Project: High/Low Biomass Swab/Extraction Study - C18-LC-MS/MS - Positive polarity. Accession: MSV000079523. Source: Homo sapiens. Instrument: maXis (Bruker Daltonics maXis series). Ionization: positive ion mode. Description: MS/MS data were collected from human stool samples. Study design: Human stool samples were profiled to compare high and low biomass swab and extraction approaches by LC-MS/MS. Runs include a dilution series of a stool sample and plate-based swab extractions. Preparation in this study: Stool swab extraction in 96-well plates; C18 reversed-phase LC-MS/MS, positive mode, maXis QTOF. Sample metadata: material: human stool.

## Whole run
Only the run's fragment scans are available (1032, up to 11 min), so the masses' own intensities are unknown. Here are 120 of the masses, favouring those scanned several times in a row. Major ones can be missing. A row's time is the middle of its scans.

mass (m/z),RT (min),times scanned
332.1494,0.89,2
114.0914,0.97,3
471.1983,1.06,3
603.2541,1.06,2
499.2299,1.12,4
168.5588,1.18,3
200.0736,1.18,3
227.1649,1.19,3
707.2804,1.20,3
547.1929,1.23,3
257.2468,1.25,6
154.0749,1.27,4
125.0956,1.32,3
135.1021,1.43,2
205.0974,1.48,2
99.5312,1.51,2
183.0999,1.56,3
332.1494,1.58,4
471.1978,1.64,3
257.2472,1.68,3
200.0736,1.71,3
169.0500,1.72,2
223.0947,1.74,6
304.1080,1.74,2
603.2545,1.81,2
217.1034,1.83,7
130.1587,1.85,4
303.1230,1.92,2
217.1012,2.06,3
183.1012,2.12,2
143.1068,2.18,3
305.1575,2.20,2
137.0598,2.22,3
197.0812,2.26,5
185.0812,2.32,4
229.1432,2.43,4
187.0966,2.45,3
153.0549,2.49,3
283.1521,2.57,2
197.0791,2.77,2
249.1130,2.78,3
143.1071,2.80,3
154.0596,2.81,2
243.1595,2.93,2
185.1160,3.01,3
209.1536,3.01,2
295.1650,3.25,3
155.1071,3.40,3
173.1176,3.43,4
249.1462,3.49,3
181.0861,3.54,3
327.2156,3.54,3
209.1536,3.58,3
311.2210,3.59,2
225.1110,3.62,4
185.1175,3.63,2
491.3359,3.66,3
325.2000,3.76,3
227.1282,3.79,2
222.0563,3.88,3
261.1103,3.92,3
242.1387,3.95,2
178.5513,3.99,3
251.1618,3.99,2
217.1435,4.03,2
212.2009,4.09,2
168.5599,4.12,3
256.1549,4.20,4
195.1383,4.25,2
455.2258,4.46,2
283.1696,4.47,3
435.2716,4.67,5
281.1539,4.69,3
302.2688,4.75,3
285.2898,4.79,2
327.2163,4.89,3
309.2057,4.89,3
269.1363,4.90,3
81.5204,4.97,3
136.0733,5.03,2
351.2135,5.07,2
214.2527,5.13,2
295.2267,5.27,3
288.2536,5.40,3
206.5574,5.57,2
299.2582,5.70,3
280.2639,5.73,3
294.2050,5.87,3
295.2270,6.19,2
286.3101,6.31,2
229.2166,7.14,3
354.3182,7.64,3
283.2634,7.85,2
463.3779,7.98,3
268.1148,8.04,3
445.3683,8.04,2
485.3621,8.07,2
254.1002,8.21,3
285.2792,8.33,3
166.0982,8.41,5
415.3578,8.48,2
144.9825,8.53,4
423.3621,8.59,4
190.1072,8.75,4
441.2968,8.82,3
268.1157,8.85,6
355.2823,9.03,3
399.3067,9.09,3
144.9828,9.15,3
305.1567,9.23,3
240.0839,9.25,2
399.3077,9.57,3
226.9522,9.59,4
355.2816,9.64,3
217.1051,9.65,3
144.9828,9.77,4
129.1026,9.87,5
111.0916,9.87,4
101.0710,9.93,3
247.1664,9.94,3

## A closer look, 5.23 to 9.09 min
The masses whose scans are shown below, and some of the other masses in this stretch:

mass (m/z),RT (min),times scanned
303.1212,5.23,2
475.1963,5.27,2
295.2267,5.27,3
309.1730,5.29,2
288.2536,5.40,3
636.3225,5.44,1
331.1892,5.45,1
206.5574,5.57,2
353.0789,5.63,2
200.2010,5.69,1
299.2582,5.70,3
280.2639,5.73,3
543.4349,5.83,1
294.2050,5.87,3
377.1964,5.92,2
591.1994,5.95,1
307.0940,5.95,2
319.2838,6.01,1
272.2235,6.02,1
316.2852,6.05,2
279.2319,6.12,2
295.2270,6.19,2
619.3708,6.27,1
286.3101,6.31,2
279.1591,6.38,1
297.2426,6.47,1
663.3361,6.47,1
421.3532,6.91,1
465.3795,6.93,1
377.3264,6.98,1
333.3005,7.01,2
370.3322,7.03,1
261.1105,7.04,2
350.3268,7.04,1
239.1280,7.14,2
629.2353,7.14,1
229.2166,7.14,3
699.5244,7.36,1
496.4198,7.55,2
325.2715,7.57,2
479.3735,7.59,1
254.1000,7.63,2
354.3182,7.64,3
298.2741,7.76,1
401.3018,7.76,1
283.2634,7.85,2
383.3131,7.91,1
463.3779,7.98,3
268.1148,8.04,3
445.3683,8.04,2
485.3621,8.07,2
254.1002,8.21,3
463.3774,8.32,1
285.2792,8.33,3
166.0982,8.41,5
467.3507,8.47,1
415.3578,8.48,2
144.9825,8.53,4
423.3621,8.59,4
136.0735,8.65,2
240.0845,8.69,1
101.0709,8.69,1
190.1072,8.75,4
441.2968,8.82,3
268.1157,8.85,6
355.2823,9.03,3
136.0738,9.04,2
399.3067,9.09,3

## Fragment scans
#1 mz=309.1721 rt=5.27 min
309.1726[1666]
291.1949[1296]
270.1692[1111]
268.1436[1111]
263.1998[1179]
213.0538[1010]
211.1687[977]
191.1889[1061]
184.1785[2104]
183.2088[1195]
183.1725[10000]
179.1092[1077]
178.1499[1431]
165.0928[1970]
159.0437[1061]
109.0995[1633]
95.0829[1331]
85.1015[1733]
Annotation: By mass alone: 85.1015 C6H13+. Formula: undetermined. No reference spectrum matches.

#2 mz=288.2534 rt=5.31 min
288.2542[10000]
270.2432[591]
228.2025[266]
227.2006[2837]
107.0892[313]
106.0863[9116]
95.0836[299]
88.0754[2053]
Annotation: Lauryl diethanolamide, CCCCCCCCCCCC(=O)N(CCO)CCO or a close isomer (C16H33NO3, [M+H]+). Estimated probability 0.96.
Chance of each structure for C16H33NO3 [M+H]+:
0.15 Lauryl diethanolamide, CCCCCCCCCCCC(=O)N(CCO)CCO
0.85 none of these

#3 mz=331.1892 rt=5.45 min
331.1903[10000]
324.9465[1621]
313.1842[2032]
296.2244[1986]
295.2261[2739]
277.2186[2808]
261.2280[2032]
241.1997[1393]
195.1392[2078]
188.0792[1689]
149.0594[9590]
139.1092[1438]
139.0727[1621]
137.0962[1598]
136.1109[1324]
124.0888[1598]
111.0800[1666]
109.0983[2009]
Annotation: Ion formula probably C18H28NaO4+. This ion alone may not settle the call. Much of the strong signal is not assigned to this ion.

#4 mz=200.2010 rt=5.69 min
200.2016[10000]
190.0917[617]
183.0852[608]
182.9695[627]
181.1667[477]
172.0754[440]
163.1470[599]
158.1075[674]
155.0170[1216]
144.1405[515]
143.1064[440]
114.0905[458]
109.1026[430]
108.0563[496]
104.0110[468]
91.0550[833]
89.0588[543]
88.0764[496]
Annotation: By mass alone: 88.0764 C4H10NO+. Formula: undetermined. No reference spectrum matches.

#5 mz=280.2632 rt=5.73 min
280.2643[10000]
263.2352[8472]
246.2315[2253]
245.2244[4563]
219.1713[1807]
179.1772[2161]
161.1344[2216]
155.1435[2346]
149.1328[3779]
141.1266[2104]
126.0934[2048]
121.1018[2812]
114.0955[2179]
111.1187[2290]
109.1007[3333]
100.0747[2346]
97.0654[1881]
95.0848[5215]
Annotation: Precursor loses NH3 to 263.2352, H2O + NH3 to 245.2244. Tentatively the lipid FA 18:2 amide (C18H33NO, [M+H]+). Estimated probability 0.65.

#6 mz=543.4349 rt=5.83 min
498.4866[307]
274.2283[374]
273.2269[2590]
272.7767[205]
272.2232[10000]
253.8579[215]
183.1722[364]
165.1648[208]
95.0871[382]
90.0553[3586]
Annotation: Composition C30H59N2O6+; not identified further. Estimated probability 0.99.

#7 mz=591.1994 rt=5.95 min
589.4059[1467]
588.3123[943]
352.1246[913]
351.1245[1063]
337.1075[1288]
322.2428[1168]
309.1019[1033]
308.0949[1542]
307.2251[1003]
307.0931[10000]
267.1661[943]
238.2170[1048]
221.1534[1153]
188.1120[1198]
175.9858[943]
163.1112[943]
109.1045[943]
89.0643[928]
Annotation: Ion C34H32NaO8+, likely [2M+Na]+ of C17H16O4; structure open. This ion alone may not settle the call. Estimated probability 0.79.

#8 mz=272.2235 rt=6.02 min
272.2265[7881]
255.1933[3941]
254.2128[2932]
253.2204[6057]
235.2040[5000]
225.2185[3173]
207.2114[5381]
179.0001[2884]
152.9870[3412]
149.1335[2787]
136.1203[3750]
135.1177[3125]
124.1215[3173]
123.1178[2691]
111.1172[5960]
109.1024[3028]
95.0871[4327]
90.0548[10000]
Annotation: Precursor loses H2O to 254.2128. Composition C15H30NO3+; not identified further.

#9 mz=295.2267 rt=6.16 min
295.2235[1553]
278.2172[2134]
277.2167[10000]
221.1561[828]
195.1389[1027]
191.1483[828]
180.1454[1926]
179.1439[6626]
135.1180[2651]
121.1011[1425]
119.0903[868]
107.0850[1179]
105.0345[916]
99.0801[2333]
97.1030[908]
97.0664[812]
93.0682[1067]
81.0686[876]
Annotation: Ion C18H31O3+, likely [M+H]+ of C18H30O3; structure open. Estimated probability 0.91.

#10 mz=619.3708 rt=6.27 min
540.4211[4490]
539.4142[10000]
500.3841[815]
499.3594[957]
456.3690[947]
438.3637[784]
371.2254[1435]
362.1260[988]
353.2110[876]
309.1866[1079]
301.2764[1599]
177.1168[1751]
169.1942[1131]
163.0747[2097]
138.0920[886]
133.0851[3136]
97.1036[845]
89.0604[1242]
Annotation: Precursor loses SO3 to 539.4142. By mass alone: 169.1942 C12H25+, 89.0604 C4H9O2+. Formula: undetermined. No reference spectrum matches.

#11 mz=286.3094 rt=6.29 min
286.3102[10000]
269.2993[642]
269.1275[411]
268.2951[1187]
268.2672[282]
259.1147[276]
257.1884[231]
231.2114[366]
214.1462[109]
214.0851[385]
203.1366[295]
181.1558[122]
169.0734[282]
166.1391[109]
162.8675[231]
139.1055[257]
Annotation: Ion formula probably C18H40NO+.

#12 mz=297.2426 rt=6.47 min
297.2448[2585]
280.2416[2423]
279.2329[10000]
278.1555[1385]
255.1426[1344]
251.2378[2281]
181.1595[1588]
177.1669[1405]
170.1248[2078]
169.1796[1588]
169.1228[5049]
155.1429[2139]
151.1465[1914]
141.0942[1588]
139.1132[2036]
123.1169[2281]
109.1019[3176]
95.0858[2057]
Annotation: Composition C18H33O3+; not identified further. Estimated probability 0.98.

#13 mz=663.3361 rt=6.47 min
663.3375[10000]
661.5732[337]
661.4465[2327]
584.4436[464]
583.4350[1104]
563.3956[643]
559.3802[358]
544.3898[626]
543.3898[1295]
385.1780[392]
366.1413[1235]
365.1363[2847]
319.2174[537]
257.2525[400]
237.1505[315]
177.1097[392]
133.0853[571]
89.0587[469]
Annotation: By mass alone: 89.0587 C4H9O2+. Commonly read as 89.0587 (polyethylene glycol unit), though other structures fit. Formula: undetermined. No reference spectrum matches.

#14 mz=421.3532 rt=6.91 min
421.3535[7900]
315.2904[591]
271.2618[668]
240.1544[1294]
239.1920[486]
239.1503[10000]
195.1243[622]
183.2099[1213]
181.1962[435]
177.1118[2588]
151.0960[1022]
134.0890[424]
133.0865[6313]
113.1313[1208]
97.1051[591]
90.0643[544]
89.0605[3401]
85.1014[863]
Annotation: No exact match. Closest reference: Laureth-5, CCCCCCCCCCCCOCCOCCOCCOCCOCCO ([M+H]+ 407.3367), shifted by +14.0157 (+CH2). (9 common, 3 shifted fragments) Ion C23H49O6+, neutral C23H48O6. Likely change: one more CH2 (methylated form or homolog). Treat the relationship as a lead only.

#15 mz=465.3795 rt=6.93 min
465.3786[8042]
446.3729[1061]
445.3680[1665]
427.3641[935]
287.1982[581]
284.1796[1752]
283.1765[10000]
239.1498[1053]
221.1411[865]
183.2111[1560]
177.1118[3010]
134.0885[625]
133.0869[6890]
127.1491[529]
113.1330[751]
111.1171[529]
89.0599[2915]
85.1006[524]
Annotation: Ion C25H53O7+, likely [M+H]+ of C25H52O7; structure open. Estimated probability 0.96.
Chance of each structure for C25H52O7 [M+H]+:
0.34 CCCCCCCCCCCCCOCCOCCOCCOCCOCCOCCO
0.13 CC(C)CCCCCCCCCCOCCOCCOCCOCCOCCOCCO
0.53 none of these

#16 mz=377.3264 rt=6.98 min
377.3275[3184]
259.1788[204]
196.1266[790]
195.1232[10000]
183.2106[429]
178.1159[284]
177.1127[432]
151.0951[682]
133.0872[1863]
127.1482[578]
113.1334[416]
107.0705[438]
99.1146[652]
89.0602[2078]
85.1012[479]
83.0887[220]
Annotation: Ion C21H45O5+, likely [M+H]+ of C21H44O5; structure open. Estimated probability 0.95.
Chance of each structure for C21H44O5 [M+H]+:
0.43 2-[2-[2-(2-tridecoxyethoxy)ethoxy]ethoxy]ethanol, CCCCCCCCCCCCCOCCOCCOCCOCCO
0.05 2-[2-[2-[2-(11-methyldodecoxy)ethoxy]ethoxy]ethoxy]ethanol, CC(C)CCCCCCCCCCOCCOCCOCCOCCO
0.52 none of these

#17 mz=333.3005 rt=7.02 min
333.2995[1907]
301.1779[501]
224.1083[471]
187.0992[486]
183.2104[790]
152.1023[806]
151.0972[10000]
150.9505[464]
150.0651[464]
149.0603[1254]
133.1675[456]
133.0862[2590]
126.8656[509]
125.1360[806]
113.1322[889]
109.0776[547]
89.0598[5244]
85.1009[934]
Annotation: Tentatively 2-[2-(2-tridecoxyethoxy)ethoxy]ethanol, CCCCCCCCCCCCCOCCOCCOCCO or a related isomer (C19H40O4, [M+H]+). Estimated probability 0.51.
Chance of each structure for C19H40O4 [M+H]+:
0.41 2-[2-(2-tridecoxyethoxy)ethoxy]ethanol, CCCCCCCCCCCCCOCCOCCOCCO
0.59 none of these

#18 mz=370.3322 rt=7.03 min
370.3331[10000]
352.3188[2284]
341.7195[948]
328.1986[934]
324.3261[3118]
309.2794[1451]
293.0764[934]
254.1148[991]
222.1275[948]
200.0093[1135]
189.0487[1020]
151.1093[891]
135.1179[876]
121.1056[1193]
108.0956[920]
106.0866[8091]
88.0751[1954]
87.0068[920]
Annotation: Composition C22H44NO3+; not identified further. Estimated probability 0.98.

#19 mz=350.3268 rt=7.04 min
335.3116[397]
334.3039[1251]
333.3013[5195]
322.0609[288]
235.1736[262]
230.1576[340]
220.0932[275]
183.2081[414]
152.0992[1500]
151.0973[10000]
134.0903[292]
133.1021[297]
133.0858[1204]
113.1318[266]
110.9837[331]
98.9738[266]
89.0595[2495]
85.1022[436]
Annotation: Appears at about the same time as scan 17, and together they fit one molecule, C19H40O4, as [M+H]+ there and [M+NH4]+ here. That would make the ion C19H44NO4+.
Chance of each structure for C19H40O4 [M+NH4]+:
0.50 2-[2-(2-tridecoxyethoxy)ethoxy]ethanol, CCCCCCCCCCCCCOCCOCCOCCO
0.50 none of these

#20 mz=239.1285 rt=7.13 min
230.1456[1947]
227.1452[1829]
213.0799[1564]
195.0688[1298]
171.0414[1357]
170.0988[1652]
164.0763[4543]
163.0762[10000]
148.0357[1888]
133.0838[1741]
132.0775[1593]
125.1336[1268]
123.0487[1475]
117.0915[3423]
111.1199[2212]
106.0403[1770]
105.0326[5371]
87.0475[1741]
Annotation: Ion formula probably C13H19O4+.

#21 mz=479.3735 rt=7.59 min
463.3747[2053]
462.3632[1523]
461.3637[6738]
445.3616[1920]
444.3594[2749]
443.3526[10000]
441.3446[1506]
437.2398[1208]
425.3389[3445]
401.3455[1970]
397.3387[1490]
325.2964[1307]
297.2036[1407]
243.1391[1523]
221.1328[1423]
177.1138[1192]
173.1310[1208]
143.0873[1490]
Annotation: Ion formula probably C29H51O5+. Estimated probability 0.86.

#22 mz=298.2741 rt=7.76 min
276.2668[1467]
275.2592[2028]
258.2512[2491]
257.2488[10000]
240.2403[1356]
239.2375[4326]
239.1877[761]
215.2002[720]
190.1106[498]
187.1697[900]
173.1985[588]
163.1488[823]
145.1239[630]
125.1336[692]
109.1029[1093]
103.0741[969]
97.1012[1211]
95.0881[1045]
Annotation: Composition C18H36NO2+; not identified further. Estimated probability 0.95.

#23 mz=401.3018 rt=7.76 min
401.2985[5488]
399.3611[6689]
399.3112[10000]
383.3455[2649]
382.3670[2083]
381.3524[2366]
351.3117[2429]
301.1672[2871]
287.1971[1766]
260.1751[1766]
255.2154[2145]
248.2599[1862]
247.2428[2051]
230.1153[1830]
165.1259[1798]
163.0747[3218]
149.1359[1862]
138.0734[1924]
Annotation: Formula: undetermined. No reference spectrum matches.

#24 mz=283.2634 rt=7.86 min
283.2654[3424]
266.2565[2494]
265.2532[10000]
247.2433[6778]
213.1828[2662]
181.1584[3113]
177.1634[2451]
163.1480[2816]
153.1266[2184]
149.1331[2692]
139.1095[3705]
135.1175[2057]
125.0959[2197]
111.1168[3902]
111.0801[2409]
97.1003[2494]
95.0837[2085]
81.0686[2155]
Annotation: Composition C18H35O2+; not identified further. Estimated probability 1.00.

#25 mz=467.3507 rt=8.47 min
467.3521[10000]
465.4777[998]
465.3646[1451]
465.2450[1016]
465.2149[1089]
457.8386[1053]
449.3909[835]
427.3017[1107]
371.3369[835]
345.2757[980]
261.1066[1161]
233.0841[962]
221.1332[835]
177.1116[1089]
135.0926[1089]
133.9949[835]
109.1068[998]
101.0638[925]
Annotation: Composition C29H48NaO3+; not identified further. This ion alone may not settle the call.

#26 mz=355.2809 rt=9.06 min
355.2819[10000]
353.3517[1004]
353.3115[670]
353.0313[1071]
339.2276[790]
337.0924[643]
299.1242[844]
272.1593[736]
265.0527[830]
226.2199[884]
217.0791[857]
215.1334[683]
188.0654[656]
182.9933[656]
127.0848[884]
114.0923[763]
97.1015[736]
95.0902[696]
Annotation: By mass alone: 97.1015 C7H13+. Formula: undetermined. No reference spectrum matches.

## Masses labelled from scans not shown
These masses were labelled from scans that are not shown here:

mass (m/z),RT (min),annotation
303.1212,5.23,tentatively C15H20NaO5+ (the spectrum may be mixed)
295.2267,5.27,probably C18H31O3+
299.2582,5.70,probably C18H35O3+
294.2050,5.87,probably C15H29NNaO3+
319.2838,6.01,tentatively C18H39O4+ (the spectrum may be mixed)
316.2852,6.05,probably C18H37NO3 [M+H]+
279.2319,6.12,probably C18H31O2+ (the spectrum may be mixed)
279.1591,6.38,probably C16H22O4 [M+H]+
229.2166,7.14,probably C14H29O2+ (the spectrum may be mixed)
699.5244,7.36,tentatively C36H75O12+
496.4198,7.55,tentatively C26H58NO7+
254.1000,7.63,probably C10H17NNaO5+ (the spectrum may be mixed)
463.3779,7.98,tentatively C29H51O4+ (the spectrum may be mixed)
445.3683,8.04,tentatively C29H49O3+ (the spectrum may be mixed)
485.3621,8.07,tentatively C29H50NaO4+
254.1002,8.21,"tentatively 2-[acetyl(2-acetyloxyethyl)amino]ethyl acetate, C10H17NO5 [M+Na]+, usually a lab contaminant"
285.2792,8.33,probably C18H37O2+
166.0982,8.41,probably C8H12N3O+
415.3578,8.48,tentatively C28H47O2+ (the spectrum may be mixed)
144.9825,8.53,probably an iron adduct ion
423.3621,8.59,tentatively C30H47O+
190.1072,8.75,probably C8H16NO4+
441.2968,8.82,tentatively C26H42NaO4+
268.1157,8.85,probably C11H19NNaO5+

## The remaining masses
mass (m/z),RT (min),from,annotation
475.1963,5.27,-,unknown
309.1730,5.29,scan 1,unknown
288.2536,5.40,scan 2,"Lauryl diethanolamide or an isomer, C16H33NO3 [M+H]+, usually a lab contaminant"
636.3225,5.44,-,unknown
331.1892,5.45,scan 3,tentatively C18H28NaO4+ (the spectrum may be mixed)
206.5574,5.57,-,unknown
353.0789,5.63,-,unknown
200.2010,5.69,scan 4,unknown
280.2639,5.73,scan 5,"tentatively FA 18:2 amide, C18H33NO [M+H]+"
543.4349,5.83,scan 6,C30H59N2O6+
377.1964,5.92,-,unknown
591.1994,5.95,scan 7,probably C17H16O4 [2M+Na]+
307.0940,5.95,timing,probably [M+Na]+ of the molecule that gives 591.1994 (C17H16O4)
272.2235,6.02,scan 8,probably C15H30NO3+
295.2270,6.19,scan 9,probably C18H30O3 [M+H]+
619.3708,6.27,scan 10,unknown
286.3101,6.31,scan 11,tentatively C18H40NO+
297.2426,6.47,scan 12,C18H33O3+
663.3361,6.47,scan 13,unknown
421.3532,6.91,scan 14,"probably C23H48O6 [M+H]+, in a PEG-type series, so probably a contaminant"
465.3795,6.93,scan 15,"probably C25H52O7 [M+H]+, in a PEG-type series, so probably a contaminant"
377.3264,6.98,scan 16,"probably C21H44O5 [M+H]+, in a PEG-type series, so probably a contaminant"
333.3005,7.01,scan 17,"tentatively 2-[2-(2-tridecoxyethoxy)ethoxy]ethanol or an isomer, C19H40O4 [M+H]+, usually a lab contaminant"
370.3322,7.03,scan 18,C22H44NO3+
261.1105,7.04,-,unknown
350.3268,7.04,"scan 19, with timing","probably [M+NH4]+ of the molecule that gives 333.3005 (tentatively 2-[2-(2-tridecoxyethoxy)ethoxy]ethanol or an isomer), usually a lab contaminant"
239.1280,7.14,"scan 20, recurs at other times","tentatively C13H19O4+ (perhaps background, or a peak's tail)"
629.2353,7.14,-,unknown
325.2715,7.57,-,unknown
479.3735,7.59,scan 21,tentatively C29H51O5+
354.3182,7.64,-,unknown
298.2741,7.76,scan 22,C18H36NO2+
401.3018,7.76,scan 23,unknown
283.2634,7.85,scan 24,C18H35O2+
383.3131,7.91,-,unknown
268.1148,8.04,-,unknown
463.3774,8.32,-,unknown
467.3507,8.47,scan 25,probably C29H48NaO3+
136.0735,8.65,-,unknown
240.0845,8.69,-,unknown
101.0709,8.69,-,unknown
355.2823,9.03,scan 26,unknown
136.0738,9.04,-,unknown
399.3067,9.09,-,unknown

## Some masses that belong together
- At 5.95 min, 2 masses probably come from one molecule, C17H16O4: 591.1994 [2M+Na]+ and 307.0940 [M+Na]+.
- At 7.01 min, 2 masses probably come from one molecule, tentatively 2-[2-(2-tridecoxyethoxy)ethoxy]ethanol or an isomer (C19H40O4), usually a lab contaminant: 333.3005 [M+H]+ and 350.3268 [M+NH4]+.